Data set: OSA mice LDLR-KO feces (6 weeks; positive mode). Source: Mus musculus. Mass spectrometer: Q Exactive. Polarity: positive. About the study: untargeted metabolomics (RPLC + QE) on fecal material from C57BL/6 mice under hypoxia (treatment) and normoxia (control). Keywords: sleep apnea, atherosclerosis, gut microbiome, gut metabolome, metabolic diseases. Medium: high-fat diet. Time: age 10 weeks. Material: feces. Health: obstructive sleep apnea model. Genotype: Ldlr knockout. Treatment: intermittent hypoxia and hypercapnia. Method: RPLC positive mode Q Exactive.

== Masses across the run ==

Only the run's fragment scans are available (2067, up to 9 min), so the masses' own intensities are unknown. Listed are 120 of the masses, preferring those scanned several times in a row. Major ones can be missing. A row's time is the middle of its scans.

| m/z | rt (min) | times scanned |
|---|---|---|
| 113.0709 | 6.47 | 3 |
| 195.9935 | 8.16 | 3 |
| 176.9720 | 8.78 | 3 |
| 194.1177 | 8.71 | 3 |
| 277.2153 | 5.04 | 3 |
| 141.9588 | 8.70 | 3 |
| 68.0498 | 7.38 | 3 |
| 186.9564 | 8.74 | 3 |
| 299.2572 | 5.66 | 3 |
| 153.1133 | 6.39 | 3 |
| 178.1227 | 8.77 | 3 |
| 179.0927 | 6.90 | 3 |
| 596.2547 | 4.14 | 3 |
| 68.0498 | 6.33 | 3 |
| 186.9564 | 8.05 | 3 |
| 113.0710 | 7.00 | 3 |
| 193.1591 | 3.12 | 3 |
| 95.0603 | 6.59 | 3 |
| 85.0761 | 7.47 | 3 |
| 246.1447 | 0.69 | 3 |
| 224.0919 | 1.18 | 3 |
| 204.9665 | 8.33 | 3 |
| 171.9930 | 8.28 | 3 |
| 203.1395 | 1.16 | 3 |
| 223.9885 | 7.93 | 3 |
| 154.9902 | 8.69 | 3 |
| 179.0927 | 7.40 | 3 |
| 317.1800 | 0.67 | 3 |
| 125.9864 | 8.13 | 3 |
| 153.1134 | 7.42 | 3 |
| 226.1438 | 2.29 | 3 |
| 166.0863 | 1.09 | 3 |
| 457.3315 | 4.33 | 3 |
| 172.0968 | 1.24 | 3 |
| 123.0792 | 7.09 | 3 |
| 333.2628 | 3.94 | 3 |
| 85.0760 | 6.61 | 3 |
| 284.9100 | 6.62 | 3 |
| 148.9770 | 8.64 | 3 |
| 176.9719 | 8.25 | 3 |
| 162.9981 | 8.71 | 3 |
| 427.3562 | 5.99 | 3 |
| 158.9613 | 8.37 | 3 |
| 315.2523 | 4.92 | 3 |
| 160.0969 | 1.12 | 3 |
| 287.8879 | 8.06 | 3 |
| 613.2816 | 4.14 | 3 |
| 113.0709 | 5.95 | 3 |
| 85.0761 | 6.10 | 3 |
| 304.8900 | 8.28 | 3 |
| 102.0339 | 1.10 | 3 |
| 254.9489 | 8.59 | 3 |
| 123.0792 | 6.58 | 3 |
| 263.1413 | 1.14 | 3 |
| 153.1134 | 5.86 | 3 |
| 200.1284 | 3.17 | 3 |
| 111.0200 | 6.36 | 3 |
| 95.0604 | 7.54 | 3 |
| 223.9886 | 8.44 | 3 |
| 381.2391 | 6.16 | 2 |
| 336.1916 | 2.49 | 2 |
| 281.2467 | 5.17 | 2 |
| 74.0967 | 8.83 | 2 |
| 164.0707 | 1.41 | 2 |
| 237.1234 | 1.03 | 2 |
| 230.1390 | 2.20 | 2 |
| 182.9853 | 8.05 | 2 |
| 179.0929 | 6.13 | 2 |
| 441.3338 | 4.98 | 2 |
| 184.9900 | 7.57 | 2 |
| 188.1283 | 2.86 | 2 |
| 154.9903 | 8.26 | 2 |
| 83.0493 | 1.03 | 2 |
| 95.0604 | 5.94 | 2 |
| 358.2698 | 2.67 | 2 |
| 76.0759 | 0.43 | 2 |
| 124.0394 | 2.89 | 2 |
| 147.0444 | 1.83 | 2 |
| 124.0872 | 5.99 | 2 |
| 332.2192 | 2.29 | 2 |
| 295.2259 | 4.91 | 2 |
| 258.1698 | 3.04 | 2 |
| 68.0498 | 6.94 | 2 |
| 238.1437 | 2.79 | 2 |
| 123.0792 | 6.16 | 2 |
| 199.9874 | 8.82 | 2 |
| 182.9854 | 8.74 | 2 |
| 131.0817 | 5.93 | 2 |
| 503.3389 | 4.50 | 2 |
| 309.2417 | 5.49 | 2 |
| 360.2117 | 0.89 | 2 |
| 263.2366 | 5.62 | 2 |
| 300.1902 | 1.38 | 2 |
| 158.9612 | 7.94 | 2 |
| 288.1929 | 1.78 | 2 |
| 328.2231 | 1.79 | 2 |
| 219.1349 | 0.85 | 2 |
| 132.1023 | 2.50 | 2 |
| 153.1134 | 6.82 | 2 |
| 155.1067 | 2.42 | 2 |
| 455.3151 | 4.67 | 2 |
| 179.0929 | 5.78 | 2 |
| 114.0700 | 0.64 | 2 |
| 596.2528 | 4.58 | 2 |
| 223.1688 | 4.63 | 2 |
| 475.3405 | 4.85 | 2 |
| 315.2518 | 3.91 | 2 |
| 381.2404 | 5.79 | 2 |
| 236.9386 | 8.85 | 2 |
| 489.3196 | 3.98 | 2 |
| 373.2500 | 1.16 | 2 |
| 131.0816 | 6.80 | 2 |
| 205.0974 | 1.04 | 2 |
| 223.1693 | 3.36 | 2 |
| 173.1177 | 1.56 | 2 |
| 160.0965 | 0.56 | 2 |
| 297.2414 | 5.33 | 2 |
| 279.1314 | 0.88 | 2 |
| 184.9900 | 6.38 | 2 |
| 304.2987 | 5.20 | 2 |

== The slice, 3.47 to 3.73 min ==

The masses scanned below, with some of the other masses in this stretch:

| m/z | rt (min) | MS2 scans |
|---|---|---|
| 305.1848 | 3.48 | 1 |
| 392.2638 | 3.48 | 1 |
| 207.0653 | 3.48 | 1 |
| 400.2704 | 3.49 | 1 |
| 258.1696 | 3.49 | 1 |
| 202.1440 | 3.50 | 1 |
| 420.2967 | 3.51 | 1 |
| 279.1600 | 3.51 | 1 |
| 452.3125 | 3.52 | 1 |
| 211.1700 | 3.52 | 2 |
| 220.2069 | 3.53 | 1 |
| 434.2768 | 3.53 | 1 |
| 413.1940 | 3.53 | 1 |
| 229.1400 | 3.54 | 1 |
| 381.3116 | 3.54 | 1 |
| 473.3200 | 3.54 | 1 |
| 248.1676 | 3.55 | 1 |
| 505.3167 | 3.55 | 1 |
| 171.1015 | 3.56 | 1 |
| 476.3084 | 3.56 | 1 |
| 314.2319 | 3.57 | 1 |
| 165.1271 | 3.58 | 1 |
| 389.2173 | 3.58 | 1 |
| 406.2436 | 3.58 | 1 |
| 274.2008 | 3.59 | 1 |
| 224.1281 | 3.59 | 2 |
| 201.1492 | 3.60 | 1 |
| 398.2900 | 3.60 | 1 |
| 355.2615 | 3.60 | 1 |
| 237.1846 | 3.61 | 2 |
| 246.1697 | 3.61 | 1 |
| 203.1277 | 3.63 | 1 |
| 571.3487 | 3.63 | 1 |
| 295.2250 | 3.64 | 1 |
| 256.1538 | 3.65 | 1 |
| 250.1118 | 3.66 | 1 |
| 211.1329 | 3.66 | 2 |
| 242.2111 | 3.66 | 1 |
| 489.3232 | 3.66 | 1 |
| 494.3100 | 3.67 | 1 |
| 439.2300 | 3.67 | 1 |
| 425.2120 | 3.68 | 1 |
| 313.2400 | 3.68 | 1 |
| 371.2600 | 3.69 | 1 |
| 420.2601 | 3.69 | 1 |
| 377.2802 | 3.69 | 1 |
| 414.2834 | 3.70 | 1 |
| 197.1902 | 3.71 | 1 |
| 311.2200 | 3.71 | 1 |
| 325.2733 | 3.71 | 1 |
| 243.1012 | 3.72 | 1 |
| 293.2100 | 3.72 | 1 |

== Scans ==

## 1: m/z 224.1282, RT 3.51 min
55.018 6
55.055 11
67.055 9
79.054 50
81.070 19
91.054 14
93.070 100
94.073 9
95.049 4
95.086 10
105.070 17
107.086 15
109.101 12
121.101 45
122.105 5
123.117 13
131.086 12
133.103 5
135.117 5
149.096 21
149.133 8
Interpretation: The ion is C12H18NO3+. Class: Carboxylic acids and derivatives.
Assigned peaks:
  m/z 55.018 C3H3O+
  m/z 55.055 C4H7+
  m/z 67.055 C5H7+
  m/z 79.054 C6H7+
  m/z 81.070 C6H9+
  m/z 91.054 C7H7+
  m/z 93.070 C7H9+
  m/z 95.049 C6H7O+
  m/z 95.086 C7H11+
  m/z 105.070 C8H9+
  m/z 107.086 C8H11+
  m/z 109.101 C8H13+
  m/z 123.117 C9H15+
  m/z 131.086 C10H11+ loss of C2H7NO3
  m/z 135.117 C10H15+ loss of C2H3NO3
  m/z 149.096 C10H13O+ loss of C2H5NO2
  m/z 149.133 C11H17+ loss of CHNO3

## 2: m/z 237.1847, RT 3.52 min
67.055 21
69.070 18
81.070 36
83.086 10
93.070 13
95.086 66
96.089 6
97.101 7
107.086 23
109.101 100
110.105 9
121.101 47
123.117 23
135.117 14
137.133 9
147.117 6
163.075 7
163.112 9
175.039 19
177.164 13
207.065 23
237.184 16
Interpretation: The ion is C15H25O2+.
Assigned peaks:
  m/z 67.055 C5H7+
  m/z 69.070 C5H9+
  m/z 81.070 C6H9+
  m/z 83.086 C6H11+
  m/z 93.070 C7H9+
  m/z 95.086 C7H11+
  m/z 97.101 C7H13+
  m/z 107.086 C8H11+
  m/z 109.101 C8H13+
  m/z 123.117 C9H15+
  m/z 135.117 C10H15+
  m/z 137.133 C10H17+
  m/z 147.117 C11H15+ loss of C4H10O2
  m/z 163.112 C11H15O+ loss of C4H10O
  m/z 177.164 C13H21+ loss of C2H4O2
  m/z 237.184 precursor

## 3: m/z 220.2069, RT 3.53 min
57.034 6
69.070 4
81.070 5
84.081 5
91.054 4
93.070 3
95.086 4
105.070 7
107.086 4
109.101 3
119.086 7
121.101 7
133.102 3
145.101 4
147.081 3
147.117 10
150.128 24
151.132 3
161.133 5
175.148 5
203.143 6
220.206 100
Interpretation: The ion is C15H26N+.
Assigned peaks:
  m/z 69.070 C5H9+
  m/z 81.070 C6H9+
  m/z 84.081 C5H10N+
  m/z 91.054 C7H7+
  m/z 93.070 C7H9+
  m/z 95.086 C7H11+
  m/z 105.070 C8H9+
  m/z 107.086 C8H11+
  m/z 109.101 C8H13+
  m/z 119.086 C9H11+
  m/z 133.102 C10H13+ loss of C5H13N
  m/z 147.117 C11H15+ loss of C4H11N
  m/z 150.128 C10H16N+ loss of C5H10
  m/z 161.133 C12H17+ loss of C3H9N
  m/z 175.148 C13H19+ loss of C2H7N
  m/z 220.206 precursor

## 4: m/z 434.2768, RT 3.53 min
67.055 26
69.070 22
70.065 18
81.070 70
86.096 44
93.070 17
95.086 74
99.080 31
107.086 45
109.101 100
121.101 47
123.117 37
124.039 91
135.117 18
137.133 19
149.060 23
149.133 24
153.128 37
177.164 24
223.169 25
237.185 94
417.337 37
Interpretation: Fragments with one fitting formula: 149.133 C11H17+, 137.133 C10H17+, 135.117 C10H15+, 123.117 C9H15+, 109.101 C8H13+, 107.086 C8H11+, 95.086 C7H11+, 93.070 C7H9+, 86.096 C5H12N+, 81.070 C6H9+, 70.065 C4H8N+, 69.070 C5H9+, 67.055 C5H7+. Often a marker: 86.096 (leucine or isoleucine immonium), 70.065 (proline immonium); isomers are possible.

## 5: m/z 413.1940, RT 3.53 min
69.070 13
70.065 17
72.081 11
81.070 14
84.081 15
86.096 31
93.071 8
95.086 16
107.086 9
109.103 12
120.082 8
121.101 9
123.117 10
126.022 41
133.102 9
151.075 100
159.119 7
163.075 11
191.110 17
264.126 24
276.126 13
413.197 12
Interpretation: Fragments with one fitting formula: 133.102 C10H13+, 123.117 C9H15+, 120.082 C8H10N+, 109.103 C8H13+, 107.086 C8H11+, 95.086 C7H11+, 93.071 C7H9+, 86.096 C5H12N+, 84.081 C5H10N+, 81.070 C6H9+, 72.081 C4H10N+, 70.065 C4H8N+, 69.070 C5H9+. Often a marker: 86.096 (leucine or isoleucine immonium), 84.081 (lysine or pipecolate immonium), 70.065 (proline immonium); isomers are possible.

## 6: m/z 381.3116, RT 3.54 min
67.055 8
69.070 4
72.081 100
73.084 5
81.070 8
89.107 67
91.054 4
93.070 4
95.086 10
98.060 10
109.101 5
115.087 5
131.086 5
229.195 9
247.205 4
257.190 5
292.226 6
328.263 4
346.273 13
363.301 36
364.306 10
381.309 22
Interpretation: Likely formula C22H40N2O3 ([M+H]+, ion C22H41N2O3+).
Ranked candidates for C22H40N2O3 [M+H]+:
  CCCCCC(O)C=CC1CCC(=O)C1CCCCC(=O)NCCCCN (in silico): 11%
  none of these: 89%
Assigned peaks:
  m/z 67.055 C5H7+
  m/z 69.070 C5H9+
  m/z 72.081 C4H10N+
  m/z 81.070 C6H9+
  m/z 89.107 C4H13N2+
  m/z 91.054 C7H7+
  m/z 93.070 C7H9+
  m/z 95.086 C7H11+
  m/z 98.060 C5H8NO+
  m/z 109.101 C8H13+
  m/z 115.087 C5H11N2O+
  m/z 131.086 C10H11+
  m/z 247.205 C17H27O+
  m/z 292.226 C18H30NO2+ loss of C4H11NO
  m/z 328.263 C22H34NO+ loss of 2 H2O + NH3
  m/z 346.273 C22H36NO2+ loss of H2O + NH3
  m/z 363.301 C22H39N2O2+ loss of H2O
  m/z 381.309 precursor

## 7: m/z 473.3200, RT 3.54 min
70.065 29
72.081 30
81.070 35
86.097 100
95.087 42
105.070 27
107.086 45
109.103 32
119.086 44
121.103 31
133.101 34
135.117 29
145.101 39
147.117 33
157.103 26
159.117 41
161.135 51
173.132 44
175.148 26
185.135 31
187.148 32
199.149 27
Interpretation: Fragments with one fitting formula: 173.132 C13H17+, 159.117 C12H15+, 147.117 C11H15+, 145.101 C11H13+, 135.117 C10H15+, 133.101 C10H13+, 119.086 C9H11+, 109.103 C8H13+, 107.086 C8H11+, 105.070 C8H9+, 95.087 C7H11+, 86.097 C5H12N+, 81.070 C6H9+, 72.081 C4H10N+, 70.065 C4H8N+. Often a marker: 86.097 (leucine or isoleucine immonium), 70.065 (proline immonium); isomers are possible.

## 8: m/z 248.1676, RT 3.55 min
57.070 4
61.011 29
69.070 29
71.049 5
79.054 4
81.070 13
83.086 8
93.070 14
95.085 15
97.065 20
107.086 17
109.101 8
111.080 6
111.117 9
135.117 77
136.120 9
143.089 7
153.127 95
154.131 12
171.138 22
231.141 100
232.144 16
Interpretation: The ion is C12H26NO2S+.
Assigned peaks:
  m/z 57.070 C4H9+
  m/z 61.011 C2H5S+
  m/z 69.070 C5H9+
  m/z 71.049 C4H7O+
  m/z 79.054 C6H7+
  m/z 81.070 C6H9+
  m/z 83.086 C6H11+
  m/z 93.070 C7H9+
  m/z 95.085 C7H11+
  m/z 97.065 C6H9O+
  m/z 107.086 C8H11+
  m/z 109.101 C8H13+
  m/z 111.080 C7H11O+
  m/z 111.117 C8H15+
  m/z 135.117 C10H15+
  m/z 143.089 C8H15S+
  m/z 153.127 C10H17O+
  m/z 171.138 C10H19O2+ loss of C2H7NS
  m/z 231.141 C12H23O2S+ loss of NH3

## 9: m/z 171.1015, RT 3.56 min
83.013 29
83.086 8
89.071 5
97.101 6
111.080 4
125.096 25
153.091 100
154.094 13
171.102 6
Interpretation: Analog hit: Azelaic acid | O=C(O)CCCCCCCC(=O)O | [M+H]+ | delta -18.0106 | -H2O. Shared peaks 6, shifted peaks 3. That gives C9H15O3+. The scaffold is a hypothesis.
Assigned peaks:
  m/z 83.086 C6H11+ loss of C3H4O3
  m/z 97.101 C7H13+ loss of C2H2O3
  m/z 125.096 C8H13O+ loss of CH2O2
  m/z 153.091 C9H13O2+ loss of H2O
  m/z 171.102 precursor

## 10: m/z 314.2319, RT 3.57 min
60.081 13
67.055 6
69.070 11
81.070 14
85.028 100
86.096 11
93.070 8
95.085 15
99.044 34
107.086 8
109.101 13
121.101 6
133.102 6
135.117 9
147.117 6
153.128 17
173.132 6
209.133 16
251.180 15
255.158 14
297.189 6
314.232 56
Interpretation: acylcarnitine; CAR 10:1; C17H31NO4; [M+H]+.
Assigned peaks:
  m/z 60.081 C3H10N+
  m/z 67.055 C5H7+
  m/z 69.070 C5H9+
  m/z 81.070 C6H9+
  m/z 85.028 C4H5O2+
  m/z 86.096 C5H12N+
  m/z 93.070 C7H9+
  m/z 95.085 C7H11+
  m/z 99.044 C5H7O2+
  m/z 107.086 C8H11+
  m/z 109.101 C8H13+
  m/z 133.102 C10H13+
  m/z 135.117 C10H15+
  m/z 147.117 C11H15+
  m/z 153.128 C10H17O+
  m/z 255.158 C14H23O4+ loss of C3H9N
  m/z 314.232 precursor

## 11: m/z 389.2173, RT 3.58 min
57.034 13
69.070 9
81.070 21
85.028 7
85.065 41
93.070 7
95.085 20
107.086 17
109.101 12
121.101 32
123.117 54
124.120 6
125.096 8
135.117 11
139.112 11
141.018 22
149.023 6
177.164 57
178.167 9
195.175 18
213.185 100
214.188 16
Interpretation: Likely formula C19H32O8 ([M+H]+, ion C19H33O8+).
Assigned peaks:
  m/z 57.034 C3H5O+
  m/z 69.070 C5H9+
  m/z 81.070 C6H9+
  m/z 85.028 C4H5O2+
  m/z 85.065 C5H9O+
  m/z 93.070 C7H9+
  m/z 95.085 C7H11+
  m/z 107.086 C8H11+
  m/z 109.101 C8H13+
  m/z 123.117 C9H15+
  m/z 125.096 C8H13O+
  m/z 135.117 C10H15+
  m/z 139.112 C9H15O+
  m/z 141.018 C6H5O4+
  m/z 149.023 C8H5O3+
  m/z 177.164 C13H21+
  m/z 195.175 C13H23O+
  m/z 213.185 C13H25O2+

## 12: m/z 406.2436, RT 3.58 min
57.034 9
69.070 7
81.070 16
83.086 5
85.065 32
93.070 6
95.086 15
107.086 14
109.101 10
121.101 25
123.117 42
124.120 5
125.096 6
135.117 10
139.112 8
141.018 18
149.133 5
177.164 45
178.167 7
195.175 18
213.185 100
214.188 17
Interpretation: Comes out with scan 11, and together they fit one molecule, C19H32O8, as [M+H]+ there and [M+NH4]+ here. So this ion is probably C19H36NO8+.
Assigned peaks:
  m/z 57.034 C3H5O+
  m/z 69.070 C5H9+
  m/z 81.070 C6H9+
  m/z 83.086 C6H11+
  m/z 85.065 C5H9O+
  m/z 93.070 C7H9+
  m/z 95.086 C7H11+
  m/z 107.086 C8H11+
  m/z 109.101 C8H13+
  m/z 123.117 C9H15+
  m/z 125.096 C8H13O+
  m/z 135.117 C10H15+
  m/z 139.112 C9H15O+
  m/z 141.018 C6H5O4+
  m/z 149.133 C11H17+
  m/z 177.164 C13H21+
  m/z 195.175 C13H23O+
  m/z 213.185 C13H25O2+

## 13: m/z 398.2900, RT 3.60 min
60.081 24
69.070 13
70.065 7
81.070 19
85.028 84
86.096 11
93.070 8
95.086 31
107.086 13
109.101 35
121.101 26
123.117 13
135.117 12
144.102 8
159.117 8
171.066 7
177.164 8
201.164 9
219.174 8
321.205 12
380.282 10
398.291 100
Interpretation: Lipid: CAR 15:2;O (C22H39NO5, [M+H]+).
Assigned peaks:
  m/z 60.081 C3H10N+
  m/z 69.070 C5H9+
  m/z 70.065 C4H8N+
  m/z 81.070 C6H9+
  m/z 85.028 C4H5O2+
  m/z 86.096 C5H12N+
  m/z 93.070 C7H9+
  m/z 95.086 C7H11+
  m/z 107.086 C8H11+
  m/z 109.101 C8H13+
  m/z 123.117 C9H15+
  m/z 135.117 C10H15+
  m/z 144.102 C7H14NO2+
  m/z 159.117 C12H15+
  m/z 171.066 C8H11O4+
  m/z 177.164 C13H21+
  m/z 201.164 C15H21+
  m/z 219.174 C15H23O+
  m/z 321.205 C19H29O4+
  m/z 380.282 C22H38NO4+ loss of H2O
  m/z 398.291 precursor

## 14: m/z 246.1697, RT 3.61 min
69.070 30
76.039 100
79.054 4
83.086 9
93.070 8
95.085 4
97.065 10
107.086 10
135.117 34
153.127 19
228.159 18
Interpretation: C12H23NO4, seen as [M+H]+. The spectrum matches 3-hydroxydecanoyl glycine, CCCCCCCC(O)CC(=O)NCC(=O)O (MSI level 2).
Assigned peaks:
  m/z 69.070 C5H9+
  m/z 76.039 C2H6NO2+
  m/z 79.054 C6H7+
  m/z 83.086 C6H11+
  m/z 93.070 C7H9+
  m/z 95.085 C7H11+
  m/z 97.065 C6H9O+
  m/z 107.086 C8H11+
  m/z 135.117 C10H15+
  m/z 153.127 C10H17O+ loss of C2H7NO3
  m/z 228.159 C12H22NO3+ loss of H2O

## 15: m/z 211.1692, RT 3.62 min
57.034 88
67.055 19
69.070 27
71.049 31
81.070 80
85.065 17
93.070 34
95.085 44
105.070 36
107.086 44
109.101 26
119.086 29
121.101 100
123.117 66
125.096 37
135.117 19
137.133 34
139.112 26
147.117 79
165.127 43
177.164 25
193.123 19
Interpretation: The ion is C13H23O2+.
Assigned peaks:
  m/z 57.034 C3H5O+
  m/z 67.055 C5H7+
  m/z 69.070 C5H9+
  m/z 71.049 C4H7O+
  m/z 81.070 C6H9+
  m/z 85.065 C5H9O+
  m/z 93.070 C7H9+
  m/z 95.085 C7H11+
  m/z 105.070 C8H9+
  m/z 107.086 C8H11+
  m/z 109.101 C8H13+
  m/z 123.117 C9H15+ loss of C4H8O2
  m/z 125.096 C8H13O+ loss of C5H10O
  m/z 135.117 C10H15+ loss of C3H8O2
  m/z 137.133 C10H17+ loss of C3H6O2
  m/z 139.112 C9H15O+ loss of C4H8O
  m/z 147.117 C11H15+
  m/z 165.127 C11H17O+ loss of C2H6O

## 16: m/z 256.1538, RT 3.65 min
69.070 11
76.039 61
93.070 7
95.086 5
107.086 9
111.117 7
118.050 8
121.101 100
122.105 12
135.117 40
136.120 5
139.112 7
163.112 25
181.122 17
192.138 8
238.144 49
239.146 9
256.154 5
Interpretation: Likely formula C13H21NO4 ([M+H]+, ion C13H22NO4+). Class: Carboxylic acids and derivatives.
Assigned peaks:
  m/z 69.070 C5H9+
  m/z 76.039 C2H6NO2+
  m/z 93.070 C7H9+
  m/z 95.086 C7H11+
  m/z 107.086 C8H11+
  m/z 111.117 C8H15+
  m/z 118.050 C4H8NO3+
  m/z 135.117 C10H15+
  m/z 139.112 C9H15O+
  m/z 163.112 C11H15O+ loss of C2H7NO3
  m/z 181.122 C11H17O2+ loss of C2H5NO2
  m/z 192.138 C12H18NO+ loss of CH2O2 + H2O
  m/z 238.144 C13H20NO3+ loss of H2O
  m/z 256.154 precursor

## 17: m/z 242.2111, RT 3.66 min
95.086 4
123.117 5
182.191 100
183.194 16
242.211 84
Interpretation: Likely formula C14H27NO2 ([M+H]+, ion C14H28NO2+).
Assigned peaks:
  m/z 95.086 C7H11+
  m/z 123.117 C9H15+
  m/z 182.191 C12H24N+ loss of C2H4O2
  m/z 242.211 precursor

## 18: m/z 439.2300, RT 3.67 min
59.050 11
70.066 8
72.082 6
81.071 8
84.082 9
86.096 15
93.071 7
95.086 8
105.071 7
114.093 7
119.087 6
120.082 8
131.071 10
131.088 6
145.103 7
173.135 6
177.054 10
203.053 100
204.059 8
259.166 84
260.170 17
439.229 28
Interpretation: Mass differences fit C6H12O6 to 259.166. Fragments with one fitting formula: 119.087 C9H11+, 114.093 C6H12NO+, 105.071 C8H9+, 95.086 C7H11+, 93.071 C7H9+, 86.096 C5H12N+, 84.082 C5H10N+, 81.071 C6H9+, 72.082 C4H10N+, 70.066 C4H8N+, 59.050 C3H7O+. Often a marker: 86.096 (leucine or isoleucine immonium); isomers are possible.

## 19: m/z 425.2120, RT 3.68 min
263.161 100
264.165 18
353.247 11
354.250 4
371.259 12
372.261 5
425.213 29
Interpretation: Likely formula C20H34O8 ([M+Na]+, ion C20H34NaO8+).
Assigned peaks:
  m/z 263.161 C14H24NaO3+
  m/z 425.213 precursor

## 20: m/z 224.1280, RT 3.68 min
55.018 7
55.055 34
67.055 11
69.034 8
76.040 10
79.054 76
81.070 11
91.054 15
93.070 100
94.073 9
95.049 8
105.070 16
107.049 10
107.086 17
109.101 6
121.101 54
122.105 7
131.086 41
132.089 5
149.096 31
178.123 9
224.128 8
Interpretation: The ion is C12H18NO3+. Class: Carboxylic acids and derivatives.
Assigned peaks:
  m/z 55.018 C3H3O+
  m/z 55.055 C4H7+
  m/z 67.055 C5H7+
  m/z 69.034 C4H5O+
  m/z 76.040 C2H6NO2+
  m/z 79.054 C6H7+
  m/z 81.070 C6H9+
  m/z 91.054 C7H7+
  m/z 93.070 C7H9+
  m/z 95.049 C6H7O+
  m/z 105.070 C8H9+
  m/z 107.049 C7H7O+
  m/z 107.086 C8H11+
  m/z 109.101 C8H13+
  m/z 131.086 C10H11+ loss of C2H7NO3
  m/z 149.096 C10H13O+ loss of C2H5NO2
  m/z 178.123 C11H16NO+ loss of CH2O2
  m/z 224.128 precursor

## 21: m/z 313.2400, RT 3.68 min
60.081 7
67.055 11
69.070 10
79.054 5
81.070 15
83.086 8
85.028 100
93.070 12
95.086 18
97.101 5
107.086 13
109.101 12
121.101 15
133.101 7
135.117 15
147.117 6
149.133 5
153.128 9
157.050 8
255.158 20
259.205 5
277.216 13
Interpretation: The ion is C18H33O4+. Another ion of the same compound would help confirm this.
Assigned peaks:
  m/z 67.055 C5H7+
  m/z 69.070 C5H9+
  m/z 79.054 C6H7+
  m/z 81.070 C6H9+
  m/z 83.086 C6H11+
  m/z 85.028 C4H5O2+
  m/z 93.070 C7H9+
  m/z 95.086 C7H11+
  m/z 97.101 C7H13+
  m/z 107.086 C8H11+
  m/z 109.101 C8H13+
  m/z 133.101 C10H13+
  m/z 135.117 C10H15+
  m/z 147.117 C11H15+
  m/z 149.133 C11H17+
  m/z 153.128 C10H17O+
  m/z 157.050 C7H9O4+
  m/z 255.158 C14H23O4+ loss of C4H10
  m/z 259.205 C18H27O+ loss of 3 H2O
  m/z 277.216 C18H29O2+ loss of 2 H2O

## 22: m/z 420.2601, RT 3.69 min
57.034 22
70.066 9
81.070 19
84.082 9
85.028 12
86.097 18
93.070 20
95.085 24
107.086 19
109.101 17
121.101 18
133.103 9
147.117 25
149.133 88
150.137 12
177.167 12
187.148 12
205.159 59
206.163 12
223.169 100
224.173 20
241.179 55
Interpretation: Likely formula C20H34O8 ([M+NH4]+, ion C20H38NO8+).
Assigned peaks:
  m/z 57.034 C3H5O+
  m/z 81.070 C6H9+
  m/z 85.028 C4H5O2+
  m/z 93.070 C7H9+
  m/z 95.085 C7H11+
  m/z 107.086 C8H11+
  m/z 109.101 C8H13+
  m/z 147.117 C11H15+
  m/z 149.133 C11H17+
  m/z 187.148 C14H19+
  m/z 205.159 C14H21O+
  m/z 223.169 C14H23O2+
  m/z 241.179 C14H25O3+

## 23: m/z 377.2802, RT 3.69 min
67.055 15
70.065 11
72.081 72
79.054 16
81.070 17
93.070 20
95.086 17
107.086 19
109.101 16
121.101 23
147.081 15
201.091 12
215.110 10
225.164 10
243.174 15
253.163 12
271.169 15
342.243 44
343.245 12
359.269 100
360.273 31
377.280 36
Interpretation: Likely formula C22H36N2O3 ([M+H]+, ion C22H37N2O3+).
Assigned peaks:
  m/z 67.055 C5H7+
  m/z 70.065 C4H8N+
  m/z 72.081 C4H10N+
  m/z 79.054 C6H7+
  m/z 81.070 C6H9+
  m/z 93.070 C7H9+
  m/z 95.086 C7H11+
  m/z 107.086 C8H11+
  m/z 109.101 C8H13+
  m/z 147.081 C10H11O+
  m/z 201.091 C13H13O2+
  m/z 243.174 C17H23O+
  m/z 342.243 C22H32NO2+ loss of H2O + NH3
  m/z 359.269 C22H35N2O2+ loss of H2O
  m/z 377.280 precursor

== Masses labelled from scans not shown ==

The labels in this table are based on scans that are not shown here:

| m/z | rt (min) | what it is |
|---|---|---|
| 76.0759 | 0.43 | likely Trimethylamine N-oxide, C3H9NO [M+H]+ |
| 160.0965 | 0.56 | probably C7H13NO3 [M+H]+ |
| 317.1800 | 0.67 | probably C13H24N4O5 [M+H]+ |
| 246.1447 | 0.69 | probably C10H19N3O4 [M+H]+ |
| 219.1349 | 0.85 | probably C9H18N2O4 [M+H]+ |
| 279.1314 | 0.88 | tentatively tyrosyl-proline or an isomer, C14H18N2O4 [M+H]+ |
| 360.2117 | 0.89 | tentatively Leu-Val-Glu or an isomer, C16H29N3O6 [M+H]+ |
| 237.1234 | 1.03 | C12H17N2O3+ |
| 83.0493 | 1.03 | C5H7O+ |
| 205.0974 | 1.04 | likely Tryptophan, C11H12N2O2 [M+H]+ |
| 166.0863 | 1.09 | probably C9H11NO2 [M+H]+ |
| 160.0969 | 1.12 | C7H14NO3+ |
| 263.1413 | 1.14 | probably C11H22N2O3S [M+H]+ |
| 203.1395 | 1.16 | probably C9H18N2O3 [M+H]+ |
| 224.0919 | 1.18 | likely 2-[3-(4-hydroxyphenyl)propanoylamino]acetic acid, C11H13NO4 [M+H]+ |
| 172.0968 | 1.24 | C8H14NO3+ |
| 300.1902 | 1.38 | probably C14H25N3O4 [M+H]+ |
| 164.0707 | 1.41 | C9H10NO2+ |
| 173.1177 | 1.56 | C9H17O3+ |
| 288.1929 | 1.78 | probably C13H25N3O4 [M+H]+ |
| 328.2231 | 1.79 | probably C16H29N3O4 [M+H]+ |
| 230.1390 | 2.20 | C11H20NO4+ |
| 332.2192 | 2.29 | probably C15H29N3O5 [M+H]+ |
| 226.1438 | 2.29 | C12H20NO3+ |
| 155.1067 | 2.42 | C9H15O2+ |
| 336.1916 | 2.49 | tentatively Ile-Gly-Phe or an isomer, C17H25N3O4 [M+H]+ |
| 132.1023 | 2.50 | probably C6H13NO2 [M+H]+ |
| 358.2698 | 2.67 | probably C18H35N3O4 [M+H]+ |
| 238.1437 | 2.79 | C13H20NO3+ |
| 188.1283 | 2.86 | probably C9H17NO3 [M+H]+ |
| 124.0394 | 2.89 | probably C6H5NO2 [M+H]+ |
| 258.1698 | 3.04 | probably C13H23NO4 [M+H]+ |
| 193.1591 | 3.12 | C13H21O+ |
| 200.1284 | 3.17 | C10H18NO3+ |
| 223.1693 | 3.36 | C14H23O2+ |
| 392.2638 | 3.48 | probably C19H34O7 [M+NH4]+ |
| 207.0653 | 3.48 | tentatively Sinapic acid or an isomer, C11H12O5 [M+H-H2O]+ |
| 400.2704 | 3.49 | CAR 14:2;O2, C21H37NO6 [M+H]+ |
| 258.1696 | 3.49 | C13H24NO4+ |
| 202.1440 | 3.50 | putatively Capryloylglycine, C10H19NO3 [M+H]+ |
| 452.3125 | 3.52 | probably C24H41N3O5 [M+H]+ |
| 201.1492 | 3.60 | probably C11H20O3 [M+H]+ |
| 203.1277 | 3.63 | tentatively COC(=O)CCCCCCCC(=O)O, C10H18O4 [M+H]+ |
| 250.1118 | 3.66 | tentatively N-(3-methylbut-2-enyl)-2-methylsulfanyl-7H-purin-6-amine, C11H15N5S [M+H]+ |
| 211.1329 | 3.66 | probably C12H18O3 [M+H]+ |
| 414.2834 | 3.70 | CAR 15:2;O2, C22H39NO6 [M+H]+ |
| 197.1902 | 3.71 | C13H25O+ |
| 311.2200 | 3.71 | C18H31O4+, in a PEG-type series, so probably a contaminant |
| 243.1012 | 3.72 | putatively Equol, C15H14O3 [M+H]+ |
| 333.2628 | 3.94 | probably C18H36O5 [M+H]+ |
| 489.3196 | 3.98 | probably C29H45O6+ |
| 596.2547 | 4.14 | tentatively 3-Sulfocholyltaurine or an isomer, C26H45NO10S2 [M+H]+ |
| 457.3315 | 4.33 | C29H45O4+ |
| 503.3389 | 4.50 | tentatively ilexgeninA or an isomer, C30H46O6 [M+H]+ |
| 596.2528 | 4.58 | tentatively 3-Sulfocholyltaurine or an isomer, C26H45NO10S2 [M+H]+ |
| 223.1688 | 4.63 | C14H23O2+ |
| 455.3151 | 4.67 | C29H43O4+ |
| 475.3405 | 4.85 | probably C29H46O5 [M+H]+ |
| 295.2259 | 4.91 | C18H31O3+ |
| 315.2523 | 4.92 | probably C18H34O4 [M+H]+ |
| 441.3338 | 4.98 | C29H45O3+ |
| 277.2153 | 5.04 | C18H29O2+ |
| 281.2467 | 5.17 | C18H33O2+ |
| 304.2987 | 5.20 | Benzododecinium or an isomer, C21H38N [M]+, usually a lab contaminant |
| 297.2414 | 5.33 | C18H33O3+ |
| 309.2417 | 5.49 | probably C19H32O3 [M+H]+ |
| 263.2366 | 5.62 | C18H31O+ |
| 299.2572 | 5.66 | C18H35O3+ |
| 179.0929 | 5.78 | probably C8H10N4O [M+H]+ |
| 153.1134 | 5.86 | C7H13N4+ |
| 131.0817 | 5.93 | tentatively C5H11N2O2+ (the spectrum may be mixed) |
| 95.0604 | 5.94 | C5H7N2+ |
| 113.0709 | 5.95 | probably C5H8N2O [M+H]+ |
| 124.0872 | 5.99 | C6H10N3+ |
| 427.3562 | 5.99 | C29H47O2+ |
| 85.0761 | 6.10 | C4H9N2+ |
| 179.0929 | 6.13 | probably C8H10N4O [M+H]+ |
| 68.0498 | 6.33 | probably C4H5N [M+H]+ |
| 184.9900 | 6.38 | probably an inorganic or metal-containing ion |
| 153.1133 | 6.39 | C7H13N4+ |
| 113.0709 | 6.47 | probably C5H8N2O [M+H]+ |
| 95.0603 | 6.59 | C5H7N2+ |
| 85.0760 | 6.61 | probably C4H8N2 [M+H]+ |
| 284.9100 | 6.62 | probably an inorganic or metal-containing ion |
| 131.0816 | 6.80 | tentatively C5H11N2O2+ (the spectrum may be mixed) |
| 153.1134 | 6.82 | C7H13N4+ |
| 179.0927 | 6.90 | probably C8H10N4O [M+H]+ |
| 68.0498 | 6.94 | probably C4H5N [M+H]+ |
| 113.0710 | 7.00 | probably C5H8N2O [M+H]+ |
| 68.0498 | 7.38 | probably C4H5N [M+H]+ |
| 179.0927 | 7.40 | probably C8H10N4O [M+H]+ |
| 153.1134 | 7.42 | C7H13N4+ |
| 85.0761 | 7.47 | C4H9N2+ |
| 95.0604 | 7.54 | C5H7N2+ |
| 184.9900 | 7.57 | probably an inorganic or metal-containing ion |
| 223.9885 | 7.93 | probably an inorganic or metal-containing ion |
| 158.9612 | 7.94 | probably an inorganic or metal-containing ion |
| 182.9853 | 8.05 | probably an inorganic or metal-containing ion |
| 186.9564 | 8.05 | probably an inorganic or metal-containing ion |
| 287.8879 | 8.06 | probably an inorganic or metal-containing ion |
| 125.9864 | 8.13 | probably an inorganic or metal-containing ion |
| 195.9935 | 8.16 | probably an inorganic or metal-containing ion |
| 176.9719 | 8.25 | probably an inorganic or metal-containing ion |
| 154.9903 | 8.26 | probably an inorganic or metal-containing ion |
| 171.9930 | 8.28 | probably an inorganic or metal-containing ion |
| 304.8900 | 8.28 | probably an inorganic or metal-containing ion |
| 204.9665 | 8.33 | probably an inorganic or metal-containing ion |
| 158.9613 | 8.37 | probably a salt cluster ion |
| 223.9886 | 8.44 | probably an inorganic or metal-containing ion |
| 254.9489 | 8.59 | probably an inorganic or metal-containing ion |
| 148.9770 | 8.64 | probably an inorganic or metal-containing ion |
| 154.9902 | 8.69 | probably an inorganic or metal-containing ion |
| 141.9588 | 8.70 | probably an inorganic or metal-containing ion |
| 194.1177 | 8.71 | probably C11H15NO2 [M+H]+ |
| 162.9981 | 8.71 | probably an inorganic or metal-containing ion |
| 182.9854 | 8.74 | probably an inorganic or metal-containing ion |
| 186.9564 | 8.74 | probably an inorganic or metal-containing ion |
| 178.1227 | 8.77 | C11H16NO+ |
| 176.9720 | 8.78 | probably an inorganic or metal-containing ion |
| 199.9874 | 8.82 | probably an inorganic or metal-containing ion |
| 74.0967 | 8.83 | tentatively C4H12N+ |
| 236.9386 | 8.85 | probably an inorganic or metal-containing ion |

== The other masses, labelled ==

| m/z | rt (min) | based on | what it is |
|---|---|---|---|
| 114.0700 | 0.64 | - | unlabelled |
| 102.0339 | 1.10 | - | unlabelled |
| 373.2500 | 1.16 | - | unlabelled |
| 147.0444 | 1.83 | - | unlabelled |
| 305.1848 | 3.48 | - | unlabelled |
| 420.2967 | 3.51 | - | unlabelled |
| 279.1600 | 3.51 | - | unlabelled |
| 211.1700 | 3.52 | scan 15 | C13H23O2+ |
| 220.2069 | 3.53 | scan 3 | C15H26N+ |
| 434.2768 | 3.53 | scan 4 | unlabelled |
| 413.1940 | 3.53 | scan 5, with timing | probably [M+K]+ of the molecule that gives 392.2638 (C19H34O7) |
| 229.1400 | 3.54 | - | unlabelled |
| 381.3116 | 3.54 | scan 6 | probably C22H40N2O3 [M+H]+ |
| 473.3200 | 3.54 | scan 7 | unlabelled |
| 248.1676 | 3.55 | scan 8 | C12H26NO2S+ |
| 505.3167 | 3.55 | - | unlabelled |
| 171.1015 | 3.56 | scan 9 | C9H15O3+ |
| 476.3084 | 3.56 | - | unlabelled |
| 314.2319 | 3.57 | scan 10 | CAR 10:1, C17H31NO4 [M+H]+ |
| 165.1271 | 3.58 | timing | probably [M+H-2H2O]+ of the molecule that gives 201.1492 (C11H20O3) |
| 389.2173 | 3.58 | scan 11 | probably C19H32O8 [M+H]+ |
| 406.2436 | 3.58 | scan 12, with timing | probably [M+NH4]+ of the molecule that gives 389.2173 (C19H32O8) |
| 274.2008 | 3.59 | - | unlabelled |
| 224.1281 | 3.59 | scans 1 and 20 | C12H18NO3+ |
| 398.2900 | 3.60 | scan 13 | CAR 15:2;O, C22H39NO5 [M+H]+ |
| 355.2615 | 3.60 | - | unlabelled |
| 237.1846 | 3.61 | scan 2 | C15H25O2+ |
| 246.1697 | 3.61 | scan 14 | putatively 3-hydroxydecanoyl glycine, C12H23NO4 [M+H]+ |
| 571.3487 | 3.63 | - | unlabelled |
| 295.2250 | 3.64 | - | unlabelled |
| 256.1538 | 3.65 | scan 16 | probably C13H21NO4 [M+H]+ |
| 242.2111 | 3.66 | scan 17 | probably C14H27NO2 [M+H]+ |
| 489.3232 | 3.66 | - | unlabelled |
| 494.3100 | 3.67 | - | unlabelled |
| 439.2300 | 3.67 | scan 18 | unlabelled |
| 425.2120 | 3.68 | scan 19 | probably C20H34O8 [M+Na]+ |
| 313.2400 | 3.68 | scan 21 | probably C18H33O4+ |
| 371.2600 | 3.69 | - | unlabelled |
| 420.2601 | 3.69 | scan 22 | probably C20H34O8 [M+NH4]+ |
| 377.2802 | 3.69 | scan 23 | probably C22H36N2O3 [M+H]+ |
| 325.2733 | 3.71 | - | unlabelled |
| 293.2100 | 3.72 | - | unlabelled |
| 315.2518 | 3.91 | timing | probably [M+H-H2O]+ of the molecule that gives 333.2628 (C18H36O5) |
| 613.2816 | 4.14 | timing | probably [M+NH4]+ of the molecule that gives 596.2547 (tentatively 3-Sulfocholyltaurine or an isomer) |
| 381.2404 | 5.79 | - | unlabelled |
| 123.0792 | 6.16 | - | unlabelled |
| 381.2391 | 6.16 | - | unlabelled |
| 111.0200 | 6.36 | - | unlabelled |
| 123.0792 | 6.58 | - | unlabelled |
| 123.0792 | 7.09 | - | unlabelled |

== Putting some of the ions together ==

- At 3.48 min, 2 masses probably come from one molecule, C19H34O7: 392.2638 [M+NH4]+ and 413.1940 [M+K]+.
- At 3.58 min, 2 masses probably come from one molecule, C19H32O8: 389.2173 [M+H]+ and 406.2436 [M+NH4]+.
- At 3.60 min, 2 masses probably come from one molecule, C11H20O3: 201.1492 [M+H]+ and 165.1271 [M+H-2H2O]+.
- At 3.94 min, 2 masses probably come from one molecule, C18H36O5: 333.2628 [M+H]+ and 315.2518 [M+H-H2O]+.
- At 4.14 min, 2 masses probably come from one molecule, tentatively 3-Sulfocholyltaurine or an isomer (C26H45NO10S2): 596.2547 [M+H]+ and 613.2816 [M+NH4]+.